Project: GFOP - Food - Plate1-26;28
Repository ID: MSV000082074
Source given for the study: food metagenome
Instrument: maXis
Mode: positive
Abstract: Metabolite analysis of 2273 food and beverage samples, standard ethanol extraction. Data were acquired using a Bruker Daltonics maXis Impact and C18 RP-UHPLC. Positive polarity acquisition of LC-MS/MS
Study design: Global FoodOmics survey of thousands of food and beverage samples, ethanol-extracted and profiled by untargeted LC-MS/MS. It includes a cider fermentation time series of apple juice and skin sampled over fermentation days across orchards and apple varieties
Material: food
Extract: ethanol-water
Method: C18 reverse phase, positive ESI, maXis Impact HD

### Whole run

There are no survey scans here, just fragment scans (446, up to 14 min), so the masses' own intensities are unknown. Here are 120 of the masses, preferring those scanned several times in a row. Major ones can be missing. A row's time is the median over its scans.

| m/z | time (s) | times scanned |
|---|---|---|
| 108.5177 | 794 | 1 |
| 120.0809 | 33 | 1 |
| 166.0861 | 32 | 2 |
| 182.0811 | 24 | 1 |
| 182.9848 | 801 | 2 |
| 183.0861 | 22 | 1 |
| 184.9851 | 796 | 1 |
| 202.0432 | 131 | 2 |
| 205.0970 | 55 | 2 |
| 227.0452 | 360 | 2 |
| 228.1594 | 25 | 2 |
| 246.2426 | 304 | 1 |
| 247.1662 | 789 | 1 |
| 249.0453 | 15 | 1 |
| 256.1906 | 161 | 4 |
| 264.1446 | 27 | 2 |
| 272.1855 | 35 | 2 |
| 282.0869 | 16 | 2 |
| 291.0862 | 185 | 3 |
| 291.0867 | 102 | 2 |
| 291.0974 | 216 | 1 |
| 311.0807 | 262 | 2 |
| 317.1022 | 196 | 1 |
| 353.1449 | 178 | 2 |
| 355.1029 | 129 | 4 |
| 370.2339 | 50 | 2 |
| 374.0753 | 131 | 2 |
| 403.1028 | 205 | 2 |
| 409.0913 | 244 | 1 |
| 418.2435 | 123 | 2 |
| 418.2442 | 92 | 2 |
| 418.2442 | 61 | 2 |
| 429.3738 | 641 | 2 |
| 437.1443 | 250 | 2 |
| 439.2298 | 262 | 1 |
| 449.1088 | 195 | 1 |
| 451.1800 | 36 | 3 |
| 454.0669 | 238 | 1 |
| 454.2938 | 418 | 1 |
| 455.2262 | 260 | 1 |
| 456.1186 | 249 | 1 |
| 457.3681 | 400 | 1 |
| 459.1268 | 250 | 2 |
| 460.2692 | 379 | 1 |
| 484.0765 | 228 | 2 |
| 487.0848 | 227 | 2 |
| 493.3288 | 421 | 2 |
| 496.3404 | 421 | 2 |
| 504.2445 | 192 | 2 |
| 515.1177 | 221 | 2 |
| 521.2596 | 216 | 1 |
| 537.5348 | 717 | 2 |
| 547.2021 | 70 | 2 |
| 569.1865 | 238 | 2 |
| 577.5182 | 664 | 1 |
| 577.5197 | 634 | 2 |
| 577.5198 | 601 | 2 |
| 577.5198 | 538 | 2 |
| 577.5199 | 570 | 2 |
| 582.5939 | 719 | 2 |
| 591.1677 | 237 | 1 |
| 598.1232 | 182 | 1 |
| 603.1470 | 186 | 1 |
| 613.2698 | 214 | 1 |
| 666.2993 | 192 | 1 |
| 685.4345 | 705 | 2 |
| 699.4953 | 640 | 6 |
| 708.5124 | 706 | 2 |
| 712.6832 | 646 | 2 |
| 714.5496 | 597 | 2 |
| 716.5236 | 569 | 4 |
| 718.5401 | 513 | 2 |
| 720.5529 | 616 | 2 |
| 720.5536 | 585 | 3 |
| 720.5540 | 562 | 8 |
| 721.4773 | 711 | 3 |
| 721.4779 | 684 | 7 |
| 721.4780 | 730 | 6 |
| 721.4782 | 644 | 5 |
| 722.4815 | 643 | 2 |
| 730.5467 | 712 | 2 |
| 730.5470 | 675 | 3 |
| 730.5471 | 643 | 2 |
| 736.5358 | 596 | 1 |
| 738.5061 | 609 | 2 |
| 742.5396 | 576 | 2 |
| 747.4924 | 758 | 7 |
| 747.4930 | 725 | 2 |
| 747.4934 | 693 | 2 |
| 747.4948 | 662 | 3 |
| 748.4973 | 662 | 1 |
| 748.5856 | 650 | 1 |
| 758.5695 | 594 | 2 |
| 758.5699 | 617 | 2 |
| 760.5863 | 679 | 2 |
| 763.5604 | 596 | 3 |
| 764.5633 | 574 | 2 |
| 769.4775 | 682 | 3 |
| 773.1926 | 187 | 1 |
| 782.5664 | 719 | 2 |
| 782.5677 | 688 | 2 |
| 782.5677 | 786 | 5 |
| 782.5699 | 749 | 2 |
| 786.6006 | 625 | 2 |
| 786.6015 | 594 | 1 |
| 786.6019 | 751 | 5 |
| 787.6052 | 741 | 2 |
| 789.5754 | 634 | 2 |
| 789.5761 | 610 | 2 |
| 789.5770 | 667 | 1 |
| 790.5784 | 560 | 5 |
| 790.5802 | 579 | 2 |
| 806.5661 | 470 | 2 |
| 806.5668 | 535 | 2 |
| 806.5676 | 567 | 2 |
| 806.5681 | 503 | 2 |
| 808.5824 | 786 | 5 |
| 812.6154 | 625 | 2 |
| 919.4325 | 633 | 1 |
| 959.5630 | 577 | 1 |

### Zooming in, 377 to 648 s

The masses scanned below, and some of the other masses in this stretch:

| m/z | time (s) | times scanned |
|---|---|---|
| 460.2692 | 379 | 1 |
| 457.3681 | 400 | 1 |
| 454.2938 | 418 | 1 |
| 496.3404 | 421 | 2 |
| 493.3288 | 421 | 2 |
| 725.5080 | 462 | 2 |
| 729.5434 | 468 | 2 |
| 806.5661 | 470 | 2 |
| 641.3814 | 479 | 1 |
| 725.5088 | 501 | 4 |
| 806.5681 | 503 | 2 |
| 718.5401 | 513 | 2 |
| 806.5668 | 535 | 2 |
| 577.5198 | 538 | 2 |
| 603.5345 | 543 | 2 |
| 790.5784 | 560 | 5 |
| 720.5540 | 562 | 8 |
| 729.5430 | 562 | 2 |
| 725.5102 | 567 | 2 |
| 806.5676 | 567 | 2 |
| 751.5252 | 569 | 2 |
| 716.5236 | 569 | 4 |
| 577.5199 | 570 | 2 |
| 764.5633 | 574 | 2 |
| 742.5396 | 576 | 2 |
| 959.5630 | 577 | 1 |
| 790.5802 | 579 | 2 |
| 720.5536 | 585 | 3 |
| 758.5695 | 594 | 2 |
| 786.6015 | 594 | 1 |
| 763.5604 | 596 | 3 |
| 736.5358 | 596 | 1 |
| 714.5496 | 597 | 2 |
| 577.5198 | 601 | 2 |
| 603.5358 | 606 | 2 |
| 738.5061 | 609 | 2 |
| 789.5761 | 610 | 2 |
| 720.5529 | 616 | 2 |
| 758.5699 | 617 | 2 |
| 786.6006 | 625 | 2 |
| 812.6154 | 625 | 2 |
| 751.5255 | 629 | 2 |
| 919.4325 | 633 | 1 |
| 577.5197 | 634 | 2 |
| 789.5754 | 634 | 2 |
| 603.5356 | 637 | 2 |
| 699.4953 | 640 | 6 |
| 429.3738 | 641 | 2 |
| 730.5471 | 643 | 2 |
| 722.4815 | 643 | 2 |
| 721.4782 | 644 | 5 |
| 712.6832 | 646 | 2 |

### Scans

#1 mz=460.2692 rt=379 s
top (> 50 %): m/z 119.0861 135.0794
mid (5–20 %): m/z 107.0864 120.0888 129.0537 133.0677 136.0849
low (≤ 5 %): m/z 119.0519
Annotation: Best ion formula, uncertain: C26H38NO6+. This scan alone may not settle the call.

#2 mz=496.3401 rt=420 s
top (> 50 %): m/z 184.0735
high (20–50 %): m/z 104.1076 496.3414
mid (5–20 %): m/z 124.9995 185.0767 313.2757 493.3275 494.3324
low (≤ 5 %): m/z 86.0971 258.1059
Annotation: LPC 16:0, C24H50NO7P, [M+H]+; lysophosphatidylcholine by its class-specific fragments.

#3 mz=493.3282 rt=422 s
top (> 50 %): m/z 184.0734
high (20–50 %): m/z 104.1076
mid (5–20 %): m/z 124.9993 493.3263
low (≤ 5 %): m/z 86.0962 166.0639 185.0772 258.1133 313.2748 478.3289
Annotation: Small ions: 104.1076 C5H14NO+. Often a marker: 104.1076 (choline); isomers are possible. Candidate ion formulas, none certain: C27H45N2O6+, score 0.27. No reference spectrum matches.

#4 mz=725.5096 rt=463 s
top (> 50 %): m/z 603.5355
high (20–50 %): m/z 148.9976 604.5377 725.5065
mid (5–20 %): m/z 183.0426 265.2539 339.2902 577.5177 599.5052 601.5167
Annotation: Ion C41H74O8P+, likely [M+H]+ of C41H73O8P; structure open. This scan alone may not settle the call.

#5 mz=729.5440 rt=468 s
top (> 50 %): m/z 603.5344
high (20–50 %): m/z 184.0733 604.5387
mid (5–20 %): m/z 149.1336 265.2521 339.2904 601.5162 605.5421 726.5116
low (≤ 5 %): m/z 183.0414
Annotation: Fragment formulas: 603.5344 C39H71O4+, 601.5162 C39H69O4+, 339.2904 C21H39O3+, 265.2521 C18H33O+. Ion C41H78O8P+, likely [M+H]+ of C41H77O8P; structure open. Class: Glycerophospholipids.

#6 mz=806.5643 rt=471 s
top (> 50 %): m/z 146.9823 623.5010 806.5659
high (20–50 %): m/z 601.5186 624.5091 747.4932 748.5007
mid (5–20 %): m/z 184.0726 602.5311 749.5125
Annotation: Neutral losses: C3H9N to 747.4932. Best ion formula, uncertain: C44H82NNaO8P+. Class: Glycerophospholipids.

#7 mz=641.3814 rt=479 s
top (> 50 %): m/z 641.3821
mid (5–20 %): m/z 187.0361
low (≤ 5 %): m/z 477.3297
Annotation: Best ion formula, uncertain: C39H54NaO6+.

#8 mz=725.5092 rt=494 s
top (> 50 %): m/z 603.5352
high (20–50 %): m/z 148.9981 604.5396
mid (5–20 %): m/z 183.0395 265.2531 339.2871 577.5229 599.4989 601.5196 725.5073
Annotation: Ion C41H74O8P+, likely [M+H]+ of C41H73O8P; structure open. This scan alone may not settle the call.

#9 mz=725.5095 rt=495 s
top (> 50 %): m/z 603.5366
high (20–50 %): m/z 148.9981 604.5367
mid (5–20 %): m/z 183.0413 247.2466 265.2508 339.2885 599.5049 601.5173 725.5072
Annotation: Ion C41H74O8P+, likely [M+H]+ of C41H73O8P; structure open. This scan alone may not settle the call.

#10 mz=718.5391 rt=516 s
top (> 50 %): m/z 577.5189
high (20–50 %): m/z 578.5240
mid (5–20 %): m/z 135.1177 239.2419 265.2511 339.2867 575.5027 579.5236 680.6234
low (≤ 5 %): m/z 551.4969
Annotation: Lipid: PE 34:1 (C39H76NO8P, [M+H]+).

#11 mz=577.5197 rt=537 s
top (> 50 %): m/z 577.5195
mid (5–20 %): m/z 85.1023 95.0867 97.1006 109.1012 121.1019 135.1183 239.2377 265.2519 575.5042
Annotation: Ion formula C37H69O4+; adduct and structure open.

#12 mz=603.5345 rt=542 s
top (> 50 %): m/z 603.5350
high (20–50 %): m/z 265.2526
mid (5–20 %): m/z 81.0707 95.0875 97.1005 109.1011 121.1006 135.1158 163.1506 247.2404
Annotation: Peaks explained: 265.2526 C18H33O+, 121.1006 C9H13+, 109.1011 C8H13+, 81.0707 C6H9+. Ion C39H71O4+, likely [M+H-H2O]+ of C39H72O5; structure open.

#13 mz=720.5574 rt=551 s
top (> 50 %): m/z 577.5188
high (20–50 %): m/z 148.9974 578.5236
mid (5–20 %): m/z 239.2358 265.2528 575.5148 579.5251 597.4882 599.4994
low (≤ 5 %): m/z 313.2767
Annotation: [M+NH4]+ of C39H75O8P; a weak lead is CCCC=CCCCCCCCC(=O)OC(COC(=O)CCCCCCCCCCCCCCCCCCCC)COP(=O)(O)OCC or something close to it. Class: Glycerophospholipids.

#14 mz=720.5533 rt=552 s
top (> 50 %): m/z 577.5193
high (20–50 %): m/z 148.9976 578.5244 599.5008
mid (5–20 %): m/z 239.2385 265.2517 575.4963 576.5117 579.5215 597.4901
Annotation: Assigned ions: 577.5193 C37H69O4+, 576.5117 C33H71NO4P+, 239.2385 C16H31O+. Ion formula C39H79NO8P+; adduct and structure open.

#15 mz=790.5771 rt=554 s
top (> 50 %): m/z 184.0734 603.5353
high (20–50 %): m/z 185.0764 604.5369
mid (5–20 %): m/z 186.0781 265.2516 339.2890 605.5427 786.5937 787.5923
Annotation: Lipid: PC O-38:7 (C46H80NO7P, [M+H]+).

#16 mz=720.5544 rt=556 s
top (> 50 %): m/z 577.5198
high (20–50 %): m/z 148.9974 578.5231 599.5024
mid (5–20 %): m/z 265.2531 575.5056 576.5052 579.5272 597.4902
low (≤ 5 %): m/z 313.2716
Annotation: Ion formula C39H79NO8P+; adduct and structure open. Class: Glycerophospholipids.

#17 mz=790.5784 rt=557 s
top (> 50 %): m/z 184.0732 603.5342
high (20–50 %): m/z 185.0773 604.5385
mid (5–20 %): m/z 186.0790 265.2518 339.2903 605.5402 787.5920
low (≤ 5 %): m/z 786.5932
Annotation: Lipid: PC O-38:7 (C46H80NO7P, [M+H]+).

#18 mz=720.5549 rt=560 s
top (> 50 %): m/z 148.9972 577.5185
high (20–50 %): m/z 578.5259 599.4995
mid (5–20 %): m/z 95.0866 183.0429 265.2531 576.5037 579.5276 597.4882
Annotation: Ion formula C39H79NO8P+; adduct and structure open.

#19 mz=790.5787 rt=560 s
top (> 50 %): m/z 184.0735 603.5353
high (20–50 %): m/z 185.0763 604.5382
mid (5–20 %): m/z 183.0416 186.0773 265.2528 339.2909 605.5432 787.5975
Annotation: [M+H]+ of PC O-38:7, C46H80NO7P (rule-based lipid annotation).

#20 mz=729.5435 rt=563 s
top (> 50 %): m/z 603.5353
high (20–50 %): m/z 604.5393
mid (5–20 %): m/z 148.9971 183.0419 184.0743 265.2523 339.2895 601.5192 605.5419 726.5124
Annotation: Ion C41H78O8P+, likely [M+H]+ of C41H77O8P; structure open. Class: Glycerophospholipids.

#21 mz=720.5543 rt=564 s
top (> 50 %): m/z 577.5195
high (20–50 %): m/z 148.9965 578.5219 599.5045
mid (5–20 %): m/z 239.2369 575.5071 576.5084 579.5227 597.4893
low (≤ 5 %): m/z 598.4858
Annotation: Ion formula C39H79NO8P+; adduct and structure open. Class: Glycerophospholipids.

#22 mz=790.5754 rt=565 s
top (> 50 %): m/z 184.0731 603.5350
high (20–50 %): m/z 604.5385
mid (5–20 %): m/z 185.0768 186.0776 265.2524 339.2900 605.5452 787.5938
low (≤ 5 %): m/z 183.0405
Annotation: Best ion formula, uncertain: C44H82NNaO7P+. This scan alone may not settle the call.

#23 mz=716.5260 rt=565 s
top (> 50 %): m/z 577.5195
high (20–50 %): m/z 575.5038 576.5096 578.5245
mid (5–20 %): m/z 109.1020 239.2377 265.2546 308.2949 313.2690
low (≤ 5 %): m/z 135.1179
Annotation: PE 34:2, C39H74NO8P, [M+H]+; phosphatidylethanolamine by its class-specific fragments.

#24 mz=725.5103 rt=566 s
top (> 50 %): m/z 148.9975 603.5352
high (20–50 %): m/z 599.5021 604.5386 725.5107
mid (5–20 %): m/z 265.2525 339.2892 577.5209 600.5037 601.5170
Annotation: Ion C41H74O8P+, likely [M+H]+ of C41H73O8P; structure open. This scan alone may not settle the call.

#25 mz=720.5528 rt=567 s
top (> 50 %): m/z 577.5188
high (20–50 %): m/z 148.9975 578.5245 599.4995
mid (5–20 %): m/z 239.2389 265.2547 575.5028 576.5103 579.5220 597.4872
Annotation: Fragments: 597.4872 C32H70O7P+, 577.5188 C37H69O4+. Ion formula C39H79NO8P+; adduct and structure open. Class: Glycerophospholipids.

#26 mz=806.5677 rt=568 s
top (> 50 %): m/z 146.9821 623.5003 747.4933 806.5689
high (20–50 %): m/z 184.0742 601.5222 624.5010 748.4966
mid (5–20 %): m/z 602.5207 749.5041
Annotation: Neutral losses: C3H9N to 747.4933. Best ion formula, uncertain: C44H82NNaO8P+.

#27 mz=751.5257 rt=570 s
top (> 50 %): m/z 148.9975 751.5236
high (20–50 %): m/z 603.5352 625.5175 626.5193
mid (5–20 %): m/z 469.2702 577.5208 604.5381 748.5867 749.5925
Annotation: Ion C41H77NaO8P+, likely [M+Na]+ of C41H77O8P; structure open. Class: Glycerophospholipids.

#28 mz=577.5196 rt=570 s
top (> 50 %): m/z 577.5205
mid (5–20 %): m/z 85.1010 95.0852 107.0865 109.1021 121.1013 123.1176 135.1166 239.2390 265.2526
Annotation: Ion formula C37H69O4+; adduct and structure open.

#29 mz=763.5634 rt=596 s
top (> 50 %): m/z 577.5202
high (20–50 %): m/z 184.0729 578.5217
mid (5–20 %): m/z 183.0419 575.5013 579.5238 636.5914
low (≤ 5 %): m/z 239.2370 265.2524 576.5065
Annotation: Best ion formula, uncertain: C45H80O7P+. This ion alone may not settle the call.

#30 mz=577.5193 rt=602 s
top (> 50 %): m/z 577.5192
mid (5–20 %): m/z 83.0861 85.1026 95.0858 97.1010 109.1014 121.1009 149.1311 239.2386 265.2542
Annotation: Ion formula C37H69O4+; adduct and structure open. Class: Glycerolipids.

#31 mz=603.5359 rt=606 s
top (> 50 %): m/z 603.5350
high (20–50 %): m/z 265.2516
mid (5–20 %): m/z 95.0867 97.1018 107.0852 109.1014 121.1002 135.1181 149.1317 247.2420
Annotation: Ion C39H71O4+, likely [M+H-H2O]+ of C39H72O5; structure open. Class: Glycerolipids.

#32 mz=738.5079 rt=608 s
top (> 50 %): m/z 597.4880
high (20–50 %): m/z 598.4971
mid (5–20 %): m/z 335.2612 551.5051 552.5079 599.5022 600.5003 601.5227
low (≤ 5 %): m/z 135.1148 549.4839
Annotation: Fragment formulas: 599.5022 C39H67O4+, 598.4971 C35H69NO4P+, 551.5051 C35H67O4+. Level 3: PE 36:5 | C41H72NO8P | [M+H]+. Only the total of carbons and double bonds is known.

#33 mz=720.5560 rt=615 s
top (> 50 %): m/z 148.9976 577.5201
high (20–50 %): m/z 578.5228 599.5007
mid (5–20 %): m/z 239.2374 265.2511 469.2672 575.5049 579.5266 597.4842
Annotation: Assigned ions: 597.4842 C32H70O7P+, 577.5201 C37H69O4+, 575.5049 C37H67O4+, 239.2374 C16H31O+. Ion formula C39H79NO8P+; adduct and structure open. Class: Glycerophospholipids.

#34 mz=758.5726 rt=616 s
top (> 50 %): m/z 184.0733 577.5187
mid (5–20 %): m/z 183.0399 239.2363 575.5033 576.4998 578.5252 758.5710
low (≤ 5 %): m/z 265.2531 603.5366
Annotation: [M+H]+ of PC 34:2, C42H80NO8P (rule-based lipid annotation).

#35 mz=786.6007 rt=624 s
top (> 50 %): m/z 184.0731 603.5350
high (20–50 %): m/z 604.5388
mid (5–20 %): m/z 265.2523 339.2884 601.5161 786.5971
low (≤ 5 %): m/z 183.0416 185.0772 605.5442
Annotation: Peaks explained: 603.5350 C39H71O4+, 601.5161 C39H69O4+, 265.2523 C18H33O+, 184.0731 C5H15NO4P+. [M+H]+ of PC 36:2, C44H84NO8P (rule-based lipid annotation).

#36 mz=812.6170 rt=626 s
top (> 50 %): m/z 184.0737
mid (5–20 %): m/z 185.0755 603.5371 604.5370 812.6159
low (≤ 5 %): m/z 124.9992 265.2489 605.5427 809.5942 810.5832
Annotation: Lipid: PC 38:3 (C46H86NO8P, [M+H]+).

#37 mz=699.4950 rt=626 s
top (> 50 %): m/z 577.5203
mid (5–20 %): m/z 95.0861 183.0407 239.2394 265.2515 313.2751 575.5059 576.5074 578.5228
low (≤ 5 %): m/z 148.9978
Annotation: Ion formula C39H72O8P+; adduct and structure open. This ion alone may not settle the call.

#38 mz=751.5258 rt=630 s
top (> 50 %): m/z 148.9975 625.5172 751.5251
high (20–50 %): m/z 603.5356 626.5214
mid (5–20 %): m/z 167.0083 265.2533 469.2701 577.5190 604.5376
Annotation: Ion formula C41H77NaO8P+; adduct and structure open.

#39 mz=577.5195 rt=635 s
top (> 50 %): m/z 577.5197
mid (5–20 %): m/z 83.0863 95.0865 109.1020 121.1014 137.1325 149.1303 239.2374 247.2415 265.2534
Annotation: Fragment formulas: 121.1014 C9H13+, 95.0865 C7H11+. Ion formula C37H69O4+; adduct and structure open. Class: Glycerolipids.

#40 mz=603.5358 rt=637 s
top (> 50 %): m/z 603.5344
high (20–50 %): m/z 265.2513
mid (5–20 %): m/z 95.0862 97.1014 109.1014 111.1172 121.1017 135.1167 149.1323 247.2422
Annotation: Fragments: 265.2513 C18H33O+, 135.1167 C10H15+, 121.1017 C9H13+, 109.1014 C8H13+. Ion formula C39H71O4+; adduct and structure open.

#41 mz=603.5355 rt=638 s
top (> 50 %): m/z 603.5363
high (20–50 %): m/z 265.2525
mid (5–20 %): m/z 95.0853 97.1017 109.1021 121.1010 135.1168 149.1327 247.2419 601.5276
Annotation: Fragment formulas: 265.2525 C18H33O+, 135.1168 C10H15+, 121.1010 C9H13+. Ion formula C39H71O4+; adduct and structure open.

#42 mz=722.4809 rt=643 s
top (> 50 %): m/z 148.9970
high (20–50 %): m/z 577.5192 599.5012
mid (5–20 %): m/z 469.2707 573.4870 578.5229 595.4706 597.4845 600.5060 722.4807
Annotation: Ion C39H71NaO8P+, likely [M+Na]+ of C39H71O8P; structure open. Class: Glycerophospholipids. What was isolated is the M+1 isotope of that ion.

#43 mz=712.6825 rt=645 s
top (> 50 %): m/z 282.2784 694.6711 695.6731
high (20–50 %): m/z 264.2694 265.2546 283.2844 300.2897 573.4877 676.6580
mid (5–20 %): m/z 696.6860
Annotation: Neutral losses: H2O to 694.6711. Ion C44H90NO5+, likely [M+H]+ of C44H89NO5; structure open. Class: Sphingolipids.

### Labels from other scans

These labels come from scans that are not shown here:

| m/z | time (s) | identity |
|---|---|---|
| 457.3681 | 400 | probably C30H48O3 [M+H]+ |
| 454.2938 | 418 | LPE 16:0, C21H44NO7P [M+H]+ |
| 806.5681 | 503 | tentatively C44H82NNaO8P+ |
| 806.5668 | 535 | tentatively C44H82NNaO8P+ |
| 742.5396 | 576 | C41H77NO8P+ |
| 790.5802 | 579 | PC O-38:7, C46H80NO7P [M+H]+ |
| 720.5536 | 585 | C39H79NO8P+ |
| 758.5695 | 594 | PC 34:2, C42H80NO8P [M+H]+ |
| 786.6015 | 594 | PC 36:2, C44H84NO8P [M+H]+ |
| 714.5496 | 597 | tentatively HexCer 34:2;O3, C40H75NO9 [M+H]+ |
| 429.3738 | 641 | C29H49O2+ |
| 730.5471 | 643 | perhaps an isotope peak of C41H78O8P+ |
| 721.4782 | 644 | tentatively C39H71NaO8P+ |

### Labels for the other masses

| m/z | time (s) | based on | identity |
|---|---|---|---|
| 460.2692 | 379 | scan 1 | tentatively C26H38NO6+ |
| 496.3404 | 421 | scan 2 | LPC 16:0, C24H50NO7P [M+H]+ |
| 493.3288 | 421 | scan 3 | no label |
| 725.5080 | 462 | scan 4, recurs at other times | probably C41H73O8P [M+H]+ (perhaps background, or a peak's tail) |
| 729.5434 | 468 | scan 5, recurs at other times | probably C41H77O8P [M+H]+ (perhaps background, or a peak's tail) |
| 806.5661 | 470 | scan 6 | tentatively C44H82NNaO8P+ |
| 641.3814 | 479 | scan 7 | tentatively C39H54NaO6+ |
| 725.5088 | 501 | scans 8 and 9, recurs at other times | probably C41H73O8P [M+H]+ (perhaps background, or a peak's tail) |
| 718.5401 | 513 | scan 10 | PE 34:1, C39H76NO8P [M+H]+ |
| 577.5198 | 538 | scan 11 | C37H69O4+ |
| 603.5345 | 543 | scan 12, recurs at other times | probably C39H72O5 [M+H-H2O]+ (perhaps background, or a peak's tail) |
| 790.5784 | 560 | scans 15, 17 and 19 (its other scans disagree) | PC O-38:7, C46H80NO7P [M+H]+ |
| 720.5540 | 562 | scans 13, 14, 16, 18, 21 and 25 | tentatively CCCC=CCCCCCCCC(=O)OC(COC(=O)CCCCCCCCCCCCCCCCCCCC)COP(=O)(O)OCC or an isomer, C39H75O8P [M+NH4]+ |
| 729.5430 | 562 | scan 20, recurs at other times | probably C41H77O8P [M+H]+ (perhaps background, or a peak's tail) |
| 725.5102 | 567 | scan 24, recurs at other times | probably C41H73O8P [M+H]+ (perhaps background, or a peak's tail) |
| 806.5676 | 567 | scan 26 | tentatively C44H82NNaO8P+ |
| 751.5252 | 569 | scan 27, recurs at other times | probably C41H77O8P [M+Na]+ (perhaps background, or a peak's tail) |
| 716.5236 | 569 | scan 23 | PE 34:2, C39H74NO8P [M+H]+ |
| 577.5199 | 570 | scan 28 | C37H69O4+ |
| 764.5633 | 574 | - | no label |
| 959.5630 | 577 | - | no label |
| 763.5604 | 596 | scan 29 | tentatively C45H80O7P+ |
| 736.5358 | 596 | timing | probably [M+Na]+ of the molecule that gives 714.5496 (tentatively HexCer 34:2;O3) |
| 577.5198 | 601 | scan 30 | C37H69O4+ |
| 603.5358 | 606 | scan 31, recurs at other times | probably C39H72O5 [M+H-H2O]+ (perhaps background, or a peak's tail) |
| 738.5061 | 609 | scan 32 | PE 36:5, C41H72NO8P [M+H]+ |
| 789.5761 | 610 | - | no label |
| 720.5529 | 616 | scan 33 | C39H79NO8P+ |
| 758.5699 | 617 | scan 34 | PC 34:2, C42H80NO8P [M+H]+ |
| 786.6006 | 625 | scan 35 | PC 36:2, C44H84NO8P [M+H]+ |
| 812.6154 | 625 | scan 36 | PC 38:3, C46H86NO8P [M+H]+ |
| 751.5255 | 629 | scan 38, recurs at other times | C41H77NaO8P+ (perhaps background, or a peak's tail) |
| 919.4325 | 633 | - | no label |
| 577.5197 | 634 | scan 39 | C37H69O4+ |
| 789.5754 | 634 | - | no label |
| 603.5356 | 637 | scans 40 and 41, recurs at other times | C39H71O4+ (perhaps background, or a peak's tail) |
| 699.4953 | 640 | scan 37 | probably C39H72O8P+ |
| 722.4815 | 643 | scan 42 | perhaps an isotope peak of C39H71NaO8P+ |
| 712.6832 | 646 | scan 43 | probably C44H89NO5 [M+H]+ |

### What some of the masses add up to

- At 597 s, 2 masses probably come from one molecule, tentatively HexCer 34:2;O3 (C40H75NO9): 714.5496 [M+H]+ and 736.5358 [M+Na]+.